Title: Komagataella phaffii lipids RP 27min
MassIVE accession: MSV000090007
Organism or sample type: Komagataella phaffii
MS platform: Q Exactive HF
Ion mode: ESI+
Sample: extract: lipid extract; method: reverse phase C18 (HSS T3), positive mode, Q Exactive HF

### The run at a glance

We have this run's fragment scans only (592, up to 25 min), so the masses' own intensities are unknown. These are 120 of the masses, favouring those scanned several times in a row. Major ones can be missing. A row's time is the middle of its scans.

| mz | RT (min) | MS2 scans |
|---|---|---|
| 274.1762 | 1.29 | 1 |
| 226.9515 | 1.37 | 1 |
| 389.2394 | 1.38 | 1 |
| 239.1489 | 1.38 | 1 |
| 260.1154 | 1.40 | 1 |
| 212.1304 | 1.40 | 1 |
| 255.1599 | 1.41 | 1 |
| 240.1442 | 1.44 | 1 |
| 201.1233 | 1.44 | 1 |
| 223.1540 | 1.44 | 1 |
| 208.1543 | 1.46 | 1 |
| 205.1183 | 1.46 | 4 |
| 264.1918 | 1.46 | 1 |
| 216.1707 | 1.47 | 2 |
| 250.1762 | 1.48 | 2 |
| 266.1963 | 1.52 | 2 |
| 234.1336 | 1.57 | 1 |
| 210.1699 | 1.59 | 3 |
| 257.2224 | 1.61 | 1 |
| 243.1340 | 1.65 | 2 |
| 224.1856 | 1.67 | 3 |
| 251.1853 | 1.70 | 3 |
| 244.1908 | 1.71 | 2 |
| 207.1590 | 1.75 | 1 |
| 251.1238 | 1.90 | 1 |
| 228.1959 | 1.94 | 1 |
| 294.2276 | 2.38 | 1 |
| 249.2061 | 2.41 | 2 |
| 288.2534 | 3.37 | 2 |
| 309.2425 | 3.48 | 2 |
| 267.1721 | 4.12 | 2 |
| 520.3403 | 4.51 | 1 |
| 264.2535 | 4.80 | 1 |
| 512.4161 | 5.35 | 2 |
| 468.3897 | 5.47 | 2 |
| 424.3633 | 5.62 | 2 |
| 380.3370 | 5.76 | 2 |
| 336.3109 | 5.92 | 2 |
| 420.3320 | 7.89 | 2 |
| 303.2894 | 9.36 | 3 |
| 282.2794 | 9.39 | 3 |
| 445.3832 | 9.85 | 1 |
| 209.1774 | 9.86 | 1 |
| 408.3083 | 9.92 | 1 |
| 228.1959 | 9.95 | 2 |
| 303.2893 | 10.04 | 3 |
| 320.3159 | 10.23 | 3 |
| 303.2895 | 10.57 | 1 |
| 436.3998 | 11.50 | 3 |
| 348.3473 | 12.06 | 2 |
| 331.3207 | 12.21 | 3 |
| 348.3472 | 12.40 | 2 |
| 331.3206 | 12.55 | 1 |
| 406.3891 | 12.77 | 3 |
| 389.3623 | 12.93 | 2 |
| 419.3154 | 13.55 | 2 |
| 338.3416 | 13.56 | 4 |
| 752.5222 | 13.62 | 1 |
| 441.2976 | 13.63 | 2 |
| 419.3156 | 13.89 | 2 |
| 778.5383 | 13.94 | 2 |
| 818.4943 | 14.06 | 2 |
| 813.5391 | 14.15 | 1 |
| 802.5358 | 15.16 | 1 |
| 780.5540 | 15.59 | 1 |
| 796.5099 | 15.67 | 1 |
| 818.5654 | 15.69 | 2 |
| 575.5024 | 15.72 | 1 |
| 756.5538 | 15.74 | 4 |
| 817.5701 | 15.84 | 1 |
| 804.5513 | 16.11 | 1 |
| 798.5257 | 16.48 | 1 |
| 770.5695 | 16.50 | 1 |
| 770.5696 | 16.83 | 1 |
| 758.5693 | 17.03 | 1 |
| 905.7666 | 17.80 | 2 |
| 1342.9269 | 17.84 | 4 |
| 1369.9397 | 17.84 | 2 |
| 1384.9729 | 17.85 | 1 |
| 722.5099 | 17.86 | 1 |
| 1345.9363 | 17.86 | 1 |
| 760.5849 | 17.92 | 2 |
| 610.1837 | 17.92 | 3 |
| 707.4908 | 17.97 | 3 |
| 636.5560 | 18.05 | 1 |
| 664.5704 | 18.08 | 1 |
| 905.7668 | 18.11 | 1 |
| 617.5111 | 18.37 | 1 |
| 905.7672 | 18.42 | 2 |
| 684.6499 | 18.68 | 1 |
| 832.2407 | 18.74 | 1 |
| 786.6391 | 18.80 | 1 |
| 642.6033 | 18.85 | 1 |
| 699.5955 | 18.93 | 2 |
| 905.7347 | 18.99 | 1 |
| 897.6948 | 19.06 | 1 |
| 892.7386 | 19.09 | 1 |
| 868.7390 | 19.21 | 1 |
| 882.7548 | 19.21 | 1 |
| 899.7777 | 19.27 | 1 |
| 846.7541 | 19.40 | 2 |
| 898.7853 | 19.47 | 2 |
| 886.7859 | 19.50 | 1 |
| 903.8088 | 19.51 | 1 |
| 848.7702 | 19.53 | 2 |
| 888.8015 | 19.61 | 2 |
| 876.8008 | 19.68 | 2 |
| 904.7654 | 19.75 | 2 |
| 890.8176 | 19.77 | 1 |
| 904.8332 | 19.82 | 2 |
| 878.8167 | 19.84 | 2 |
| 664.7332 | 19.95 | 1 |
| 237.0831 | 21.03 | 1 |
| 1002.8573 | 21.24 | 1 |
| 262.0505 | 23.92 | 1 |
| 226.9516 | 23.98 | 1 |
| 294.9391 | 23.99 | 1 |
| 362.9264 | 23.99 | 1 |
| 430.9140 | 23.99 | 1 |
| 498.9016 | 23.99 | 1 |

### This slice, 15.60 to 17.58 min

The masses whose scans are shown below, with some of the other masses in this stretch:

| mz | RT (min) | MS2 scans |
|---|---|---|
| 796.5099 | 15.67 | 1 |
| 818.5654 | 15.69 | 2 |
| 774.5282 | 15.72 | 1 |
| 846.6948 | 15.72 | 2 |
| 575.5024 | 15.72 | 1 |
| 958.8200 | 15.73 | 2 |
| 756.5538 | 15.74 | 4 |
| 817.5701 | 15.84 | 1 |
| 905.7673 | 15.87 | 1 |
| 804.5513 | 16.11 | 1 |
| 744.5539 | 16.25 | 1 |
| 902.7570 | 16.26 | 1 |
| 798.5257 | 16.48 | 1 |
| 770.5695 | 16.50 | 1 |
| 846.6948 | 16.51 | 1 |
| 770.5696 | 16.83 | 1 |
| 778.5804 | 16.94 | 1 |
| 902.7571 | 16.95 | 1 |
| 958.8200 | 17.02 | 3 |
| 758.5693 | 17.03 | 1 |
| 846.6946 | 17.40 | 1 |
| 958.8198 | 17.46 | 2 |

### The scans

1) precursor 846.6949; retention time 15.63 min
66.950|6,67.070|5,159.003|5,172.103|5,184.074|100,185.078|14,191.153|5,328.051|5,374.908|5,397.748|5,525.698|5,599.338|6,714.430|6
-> Fragments are those of a phosphatidylcholine. Mass fits PC 40:0, C48H96NO8P, as [M+H]+.

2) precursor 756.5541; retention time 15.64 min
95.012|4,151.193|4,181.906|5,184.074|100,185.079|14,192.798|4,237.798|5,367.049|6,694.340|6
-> [M+H]+ of PC 34:3, C42H78NO8P (rule-based lipid annotation). Only the total of carbons and double bonds is known.

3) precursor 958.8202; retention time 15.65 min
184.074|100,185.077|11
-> Tentative composition C56H113NO8P+. Class: Glycerophospholipids.

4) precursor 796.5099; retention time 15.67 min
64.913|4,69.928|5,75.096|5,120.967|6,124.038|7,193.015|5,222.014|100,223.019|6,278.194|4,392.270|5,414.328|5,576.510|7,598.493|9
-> Tentative composition C41H76NNaO10P+.

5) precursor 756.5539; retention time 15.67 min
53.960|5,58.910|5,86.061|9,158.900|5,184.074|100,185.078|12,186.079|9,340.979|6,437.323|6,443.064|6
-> [M+H]+ of PC 34:3, C42H78NO8P (rule-based lipid annotation).
Assigned peaks: 437.323 = C26H46O3P+ | 86.061 = C4H8NO+

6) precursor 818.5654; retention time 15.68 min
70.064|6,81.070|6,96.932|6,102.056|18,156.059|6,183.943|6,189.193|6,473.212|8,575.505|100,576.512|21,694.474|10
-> Fragments with one fitting formula: 102.056 C4H8NO2+, 81.070 C6H9+.

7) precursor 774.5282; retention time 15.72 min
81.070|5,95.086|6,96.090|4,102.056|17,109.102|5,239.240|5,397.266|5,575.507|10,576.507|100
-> Tentative composition C41H77NO10P+.
Assigned peaks: 575.507 = C37H67O4+ loss of C4H10NO6P | 239.240 = C16H31O+ | 109.102 = C8H13+ | 95.086 = C7H11+ | 81.070 = C6H9+

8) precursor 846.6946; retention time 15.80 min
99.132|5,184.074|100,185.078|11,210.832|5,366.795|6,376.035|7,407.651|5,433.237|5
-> Lipid: PC 40:0 (C48H96NO8P, [M+H]+).

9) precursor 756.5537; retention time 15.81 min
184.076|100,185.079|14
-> Level 3: PC 34:3 | C42H78NO8P | [M+H]+.
Assigned peaks: 184.076 = C5H15NO4P+

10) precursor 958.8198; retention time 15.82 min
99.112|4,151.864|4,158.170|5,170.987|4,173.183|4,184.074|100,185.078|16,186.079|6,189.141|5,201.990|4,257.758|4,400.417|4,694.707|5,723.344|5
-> Tentative composition C56H113NO8P+.

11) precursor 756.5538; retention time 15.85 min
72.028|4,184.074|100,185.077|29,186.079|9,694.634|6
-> phosphatidylcholine; PC 34:3; C42H78NO8P; [M+H]+.

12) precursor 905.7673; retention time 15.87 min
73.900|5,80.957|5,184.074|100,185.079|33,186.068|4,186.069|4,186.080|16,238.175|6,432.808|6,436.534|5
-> Tentative composition C51H106N2O8P+.

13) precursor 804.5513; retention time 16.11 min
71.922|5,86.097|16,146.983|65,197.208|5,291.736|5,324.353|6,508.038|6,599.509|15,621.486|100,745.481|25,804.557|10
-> C44H80NNaO8P+; most likely C44H80NO8P as [M+Na]+. No structure assigned. Class: Glycerophospholipids.
Assigned peaks: 804.557 = C44H80NNaO8P+ precursor | 599.509 = C39H67O4+ | 146.983 = C2H5NaO4P+ | 86.097 = C5H12N+

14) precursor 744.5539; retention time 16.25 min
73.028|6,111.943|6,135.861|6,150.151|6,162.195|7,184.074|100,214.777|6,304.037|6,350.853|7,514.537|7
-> Composition C41H79NO8P+; not identified further.

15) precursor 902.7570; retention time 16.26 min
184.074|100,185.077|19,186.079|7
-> [M+H]+ of PC 44:0, C52H104NO8P (rule-based lipid annotation).

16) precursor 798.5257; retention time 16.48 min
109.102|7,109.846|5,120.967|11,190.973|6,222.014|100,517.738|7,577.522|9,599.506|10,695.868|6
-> Tentative composition C41H78NNaO10P+.

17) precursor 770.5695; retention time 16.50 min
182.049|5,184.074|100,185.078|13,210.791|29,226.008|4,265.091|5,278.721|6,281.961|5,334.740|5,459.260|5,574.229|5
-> Tentative composition C43H81NO8P+.

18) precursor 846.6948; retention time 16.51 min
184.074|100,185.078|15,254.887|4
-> [M+H]+ of PC 40:0, C48H96NO8P (rule-based lipid annotation).

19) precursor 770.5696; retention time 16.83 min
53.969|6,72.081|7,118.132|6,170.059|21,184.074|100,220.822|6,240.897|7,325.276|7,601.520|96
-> Level 4: C43H81NO8P+.
Assigned peaks: 325.276 = C20H37O3+ | 170.059 = C4H13NO4P+ | 72.081 = C4H10N+

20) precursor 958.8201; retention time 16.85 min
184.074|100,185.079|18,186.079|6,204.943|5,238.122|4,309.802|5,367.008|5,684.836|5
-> Tentative composition C56H113NO8P+.

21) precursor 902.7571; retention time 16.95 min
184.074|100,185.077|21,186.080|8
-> PC 44:0, C52H104NO8P, [M+H]+; phosphatidylcholine by its class-specific fragments.

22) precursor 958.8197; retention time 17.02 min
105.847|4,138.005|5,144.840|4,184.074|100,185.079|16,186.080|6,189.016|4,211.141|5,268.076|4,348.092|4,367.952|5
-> Tentative composition C56H113NO8P+. Class: Glycerophospholipids.
Assigned peaks: 268.076 = C12H15NO4P+

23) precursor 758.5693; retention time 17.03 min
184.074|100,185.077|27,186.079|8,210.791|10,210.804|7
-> Level 3: PC 34:2 | C42H80NO8P | [M+H]+.

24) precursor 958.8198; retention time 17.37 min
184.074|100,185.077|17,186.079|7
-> Tentative composition C56H113NO8P+.

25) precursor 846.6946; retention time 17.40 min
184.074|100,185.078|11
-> PC 40:0, C48H96NO8P, [M+H]+; phosphatidylcholine by its class-specific fragments.

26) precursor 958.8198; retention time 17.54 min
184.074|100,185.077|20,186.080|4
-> Tentative composition C56H113NO8P+.

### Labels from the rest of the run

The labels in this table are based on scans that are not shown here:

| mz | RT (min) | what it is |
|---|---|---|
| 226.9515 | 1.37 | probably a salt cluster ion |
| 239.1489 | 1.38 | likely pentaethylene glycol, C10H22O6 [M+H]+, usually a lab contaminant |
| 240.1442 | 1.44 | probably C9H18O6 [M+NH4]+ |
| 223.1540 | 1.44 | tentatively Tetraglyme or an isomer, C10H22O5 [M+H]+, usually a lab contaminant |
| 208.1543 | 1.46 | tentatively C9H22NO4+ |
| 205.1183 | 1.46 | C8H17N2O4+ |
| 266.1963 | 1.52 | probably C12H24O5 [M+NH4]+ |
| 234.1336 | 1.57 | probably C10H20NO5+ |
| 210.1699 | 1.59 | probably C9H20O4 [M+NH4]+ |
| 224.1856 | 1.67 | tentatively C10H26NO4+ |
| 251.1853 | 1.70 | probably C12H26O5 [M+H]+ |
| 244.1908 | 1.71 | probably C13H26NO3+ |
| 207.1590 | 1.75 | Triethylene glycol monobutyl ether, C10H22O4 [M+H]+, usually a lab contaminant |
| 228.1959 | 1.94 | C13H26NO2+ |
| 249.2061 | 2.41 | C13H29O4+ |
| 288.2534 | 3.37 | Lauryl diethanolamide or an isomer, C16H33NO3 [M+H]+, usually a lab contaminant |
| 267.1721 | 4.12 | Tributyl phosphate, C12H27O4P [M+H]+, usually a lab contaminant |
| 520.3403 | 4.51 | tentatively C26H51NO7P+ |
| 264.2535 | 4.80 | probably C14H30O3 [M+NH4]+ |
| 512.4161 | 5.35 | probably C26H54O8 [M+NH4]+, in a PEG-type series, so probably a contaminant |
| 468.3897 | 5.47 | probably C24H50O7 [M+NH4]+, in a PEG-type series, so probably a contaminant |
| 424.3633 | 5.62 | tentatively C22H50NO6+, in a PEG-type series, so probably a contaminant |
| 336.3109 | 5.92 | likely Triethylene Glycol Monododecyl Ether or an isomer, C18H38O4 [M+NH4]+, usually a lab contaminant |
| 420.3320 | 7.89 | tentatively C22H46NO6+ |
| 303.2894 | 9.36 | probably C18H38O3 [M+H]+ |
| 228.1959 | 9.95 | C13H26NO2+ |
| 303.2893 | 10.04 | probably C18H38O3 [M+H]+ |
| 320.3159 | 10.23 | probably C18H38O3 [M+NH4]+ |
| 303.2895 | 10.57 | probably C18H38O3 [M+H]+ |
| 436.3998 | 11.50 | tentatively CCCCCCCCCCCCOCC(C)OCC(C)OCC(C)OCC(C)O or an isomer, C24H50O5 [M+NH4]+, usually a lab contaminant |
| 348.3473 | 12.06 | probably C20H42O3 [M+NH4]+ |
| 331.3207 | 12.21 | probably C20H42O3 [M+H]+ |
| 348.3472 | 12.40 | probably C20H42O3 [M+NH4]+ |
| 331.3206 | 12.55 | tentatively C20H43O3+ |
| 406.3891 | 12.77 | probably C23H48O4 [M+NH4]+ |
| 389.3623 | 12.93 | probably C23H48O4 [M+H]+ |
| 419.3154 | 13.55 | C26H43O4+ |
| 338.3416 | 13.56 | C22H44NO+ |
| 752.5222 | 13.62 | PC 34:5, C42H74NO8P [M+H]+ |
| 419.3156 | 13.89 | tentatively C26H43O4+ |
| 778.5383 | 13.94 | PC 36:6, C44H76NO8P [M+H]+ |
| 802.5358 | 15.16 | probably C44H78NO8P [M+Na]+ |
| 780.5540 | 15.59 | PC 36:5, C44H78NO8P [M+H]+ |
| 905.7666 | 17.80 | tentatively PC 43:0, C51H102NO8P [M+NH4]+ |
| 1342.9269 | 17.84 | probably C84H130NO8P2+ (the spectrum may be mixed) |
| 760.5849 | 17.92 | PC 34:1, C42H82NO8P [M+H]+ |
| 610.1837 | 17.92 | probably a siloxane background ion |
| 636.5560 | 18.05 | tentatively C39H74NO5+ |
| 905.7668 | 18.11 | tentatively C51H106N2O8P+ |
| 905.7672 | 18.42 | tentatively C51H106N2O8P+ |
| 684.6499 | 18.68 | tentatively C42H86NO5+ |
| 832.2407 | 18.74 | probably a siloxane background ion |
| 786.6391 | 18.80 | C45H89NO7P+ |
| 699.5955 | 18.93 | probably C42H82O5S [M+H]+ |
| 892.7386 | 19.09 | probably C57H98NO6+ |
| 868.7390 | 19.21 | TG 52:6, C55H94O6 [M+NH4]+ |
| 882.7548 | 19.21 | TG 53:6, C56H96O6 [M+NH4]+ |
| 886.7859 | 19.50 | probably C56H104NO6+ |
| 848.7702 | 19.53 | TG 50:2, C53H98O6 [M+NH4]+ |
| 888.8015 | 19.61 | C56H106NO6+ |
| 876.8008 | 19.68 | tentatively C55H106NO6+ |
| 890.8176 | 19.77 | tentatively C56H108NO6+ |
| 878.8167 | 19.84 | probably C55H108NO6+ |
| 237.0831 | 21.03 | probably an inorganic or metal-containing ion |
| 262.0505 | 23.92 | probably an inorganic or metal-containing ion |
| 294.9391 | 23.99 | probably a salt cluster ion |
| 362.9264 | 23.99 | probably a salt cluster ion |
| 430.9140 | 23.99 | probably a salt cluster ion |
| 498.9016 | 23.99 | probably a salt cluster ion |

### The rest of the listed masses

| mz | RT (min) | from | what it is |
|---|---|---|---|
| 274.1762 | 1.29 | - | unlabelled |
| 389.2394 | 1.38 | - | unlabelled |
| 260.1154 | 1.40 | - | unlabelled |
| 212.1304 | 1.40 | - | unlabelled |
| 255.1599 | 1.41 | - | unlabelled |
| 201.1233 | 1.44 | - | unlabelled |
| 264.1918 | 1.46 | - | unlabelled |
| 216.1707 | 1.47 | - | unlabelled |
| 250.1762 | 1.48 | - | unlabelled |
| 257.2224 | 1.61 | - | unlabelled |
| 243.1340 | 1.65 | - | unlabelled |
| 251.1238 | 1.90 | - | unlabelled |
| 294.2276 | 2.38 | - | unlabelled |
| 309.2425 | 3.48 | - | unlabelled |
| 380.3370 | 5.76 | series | likely an ethoxylated polymer, one of a series 44.026 Da apart in neutral mass |
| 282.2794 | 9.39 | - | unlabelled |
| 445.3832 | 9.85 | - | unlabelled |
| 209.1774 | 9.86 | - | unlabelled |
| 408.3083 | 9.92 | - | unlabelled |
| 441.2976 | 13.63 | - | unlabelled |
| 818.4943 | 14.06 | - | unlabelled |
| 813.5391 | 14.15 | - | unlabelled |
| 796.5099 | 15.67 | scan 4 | tentatively C41H76NNaO10P+ |
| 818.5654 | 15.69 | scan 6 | unlabelled |
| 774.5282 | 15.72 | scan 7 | tentatively C41H77NO10P+ |
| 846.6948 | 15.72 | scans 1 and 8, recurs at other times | PC 40:0, C48H96NO8P [M+H]+ (perhaps background, or a peak's tail) |
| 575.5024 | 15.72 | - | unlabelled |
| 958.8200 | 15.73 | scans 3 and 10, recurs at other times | tentatively C56H113NO8P+ (perhaps background, or a peak's tail) |
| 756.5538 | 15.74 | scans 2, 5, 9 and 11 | PC 34:3, C42H78NO8P [M+H]+ |
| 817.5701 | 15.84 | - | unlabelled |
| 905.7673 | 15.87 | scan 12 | tentatively C51H106N2O8P+ |
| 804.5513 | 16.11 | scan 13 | probably C44H80NO8P [M+Na]+ |
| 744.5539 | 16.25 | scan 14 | probably C41H79NO8P+ |
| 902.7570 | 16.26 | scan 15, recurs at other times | PC 44:0, C52H104NO8P [M+H]+ (perhaps background, or a peak's tail) |
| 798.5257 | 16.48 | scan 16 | tentatively C41H78NNaO10P+ |
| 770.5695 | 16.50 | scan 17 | tentatively C43H81NO8P+ |
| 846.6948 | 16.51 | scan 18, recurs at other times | PC 40:0, C48H96NO8P [M+H]+ (perhaps background, or a peak's tail) |
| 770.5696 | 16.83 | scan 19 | C43H81NO8P+ |
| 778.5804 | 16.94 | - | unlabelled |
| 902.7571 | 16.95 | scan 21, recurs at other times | PC 44:0, C52H104NO8P [M+H]+ (perhaps background, or a peak's tail) |
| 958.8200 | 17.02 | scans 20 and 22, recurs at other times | tentatively C56H113NO8P+ (perhaps background, or a peak's tail) |
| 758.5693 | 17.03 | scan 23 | PC 34:2, C42H80NO8P [M+H]+ |
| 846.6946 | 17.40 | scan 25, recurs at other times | PC 40:0, C48H96NO8P [M+H]+ (perhaps background, or a peak's tail) |
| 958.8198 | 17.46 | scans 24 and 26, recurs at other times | tentatively C56H113NO8P+ (perhaps background, or a peak's tail) |
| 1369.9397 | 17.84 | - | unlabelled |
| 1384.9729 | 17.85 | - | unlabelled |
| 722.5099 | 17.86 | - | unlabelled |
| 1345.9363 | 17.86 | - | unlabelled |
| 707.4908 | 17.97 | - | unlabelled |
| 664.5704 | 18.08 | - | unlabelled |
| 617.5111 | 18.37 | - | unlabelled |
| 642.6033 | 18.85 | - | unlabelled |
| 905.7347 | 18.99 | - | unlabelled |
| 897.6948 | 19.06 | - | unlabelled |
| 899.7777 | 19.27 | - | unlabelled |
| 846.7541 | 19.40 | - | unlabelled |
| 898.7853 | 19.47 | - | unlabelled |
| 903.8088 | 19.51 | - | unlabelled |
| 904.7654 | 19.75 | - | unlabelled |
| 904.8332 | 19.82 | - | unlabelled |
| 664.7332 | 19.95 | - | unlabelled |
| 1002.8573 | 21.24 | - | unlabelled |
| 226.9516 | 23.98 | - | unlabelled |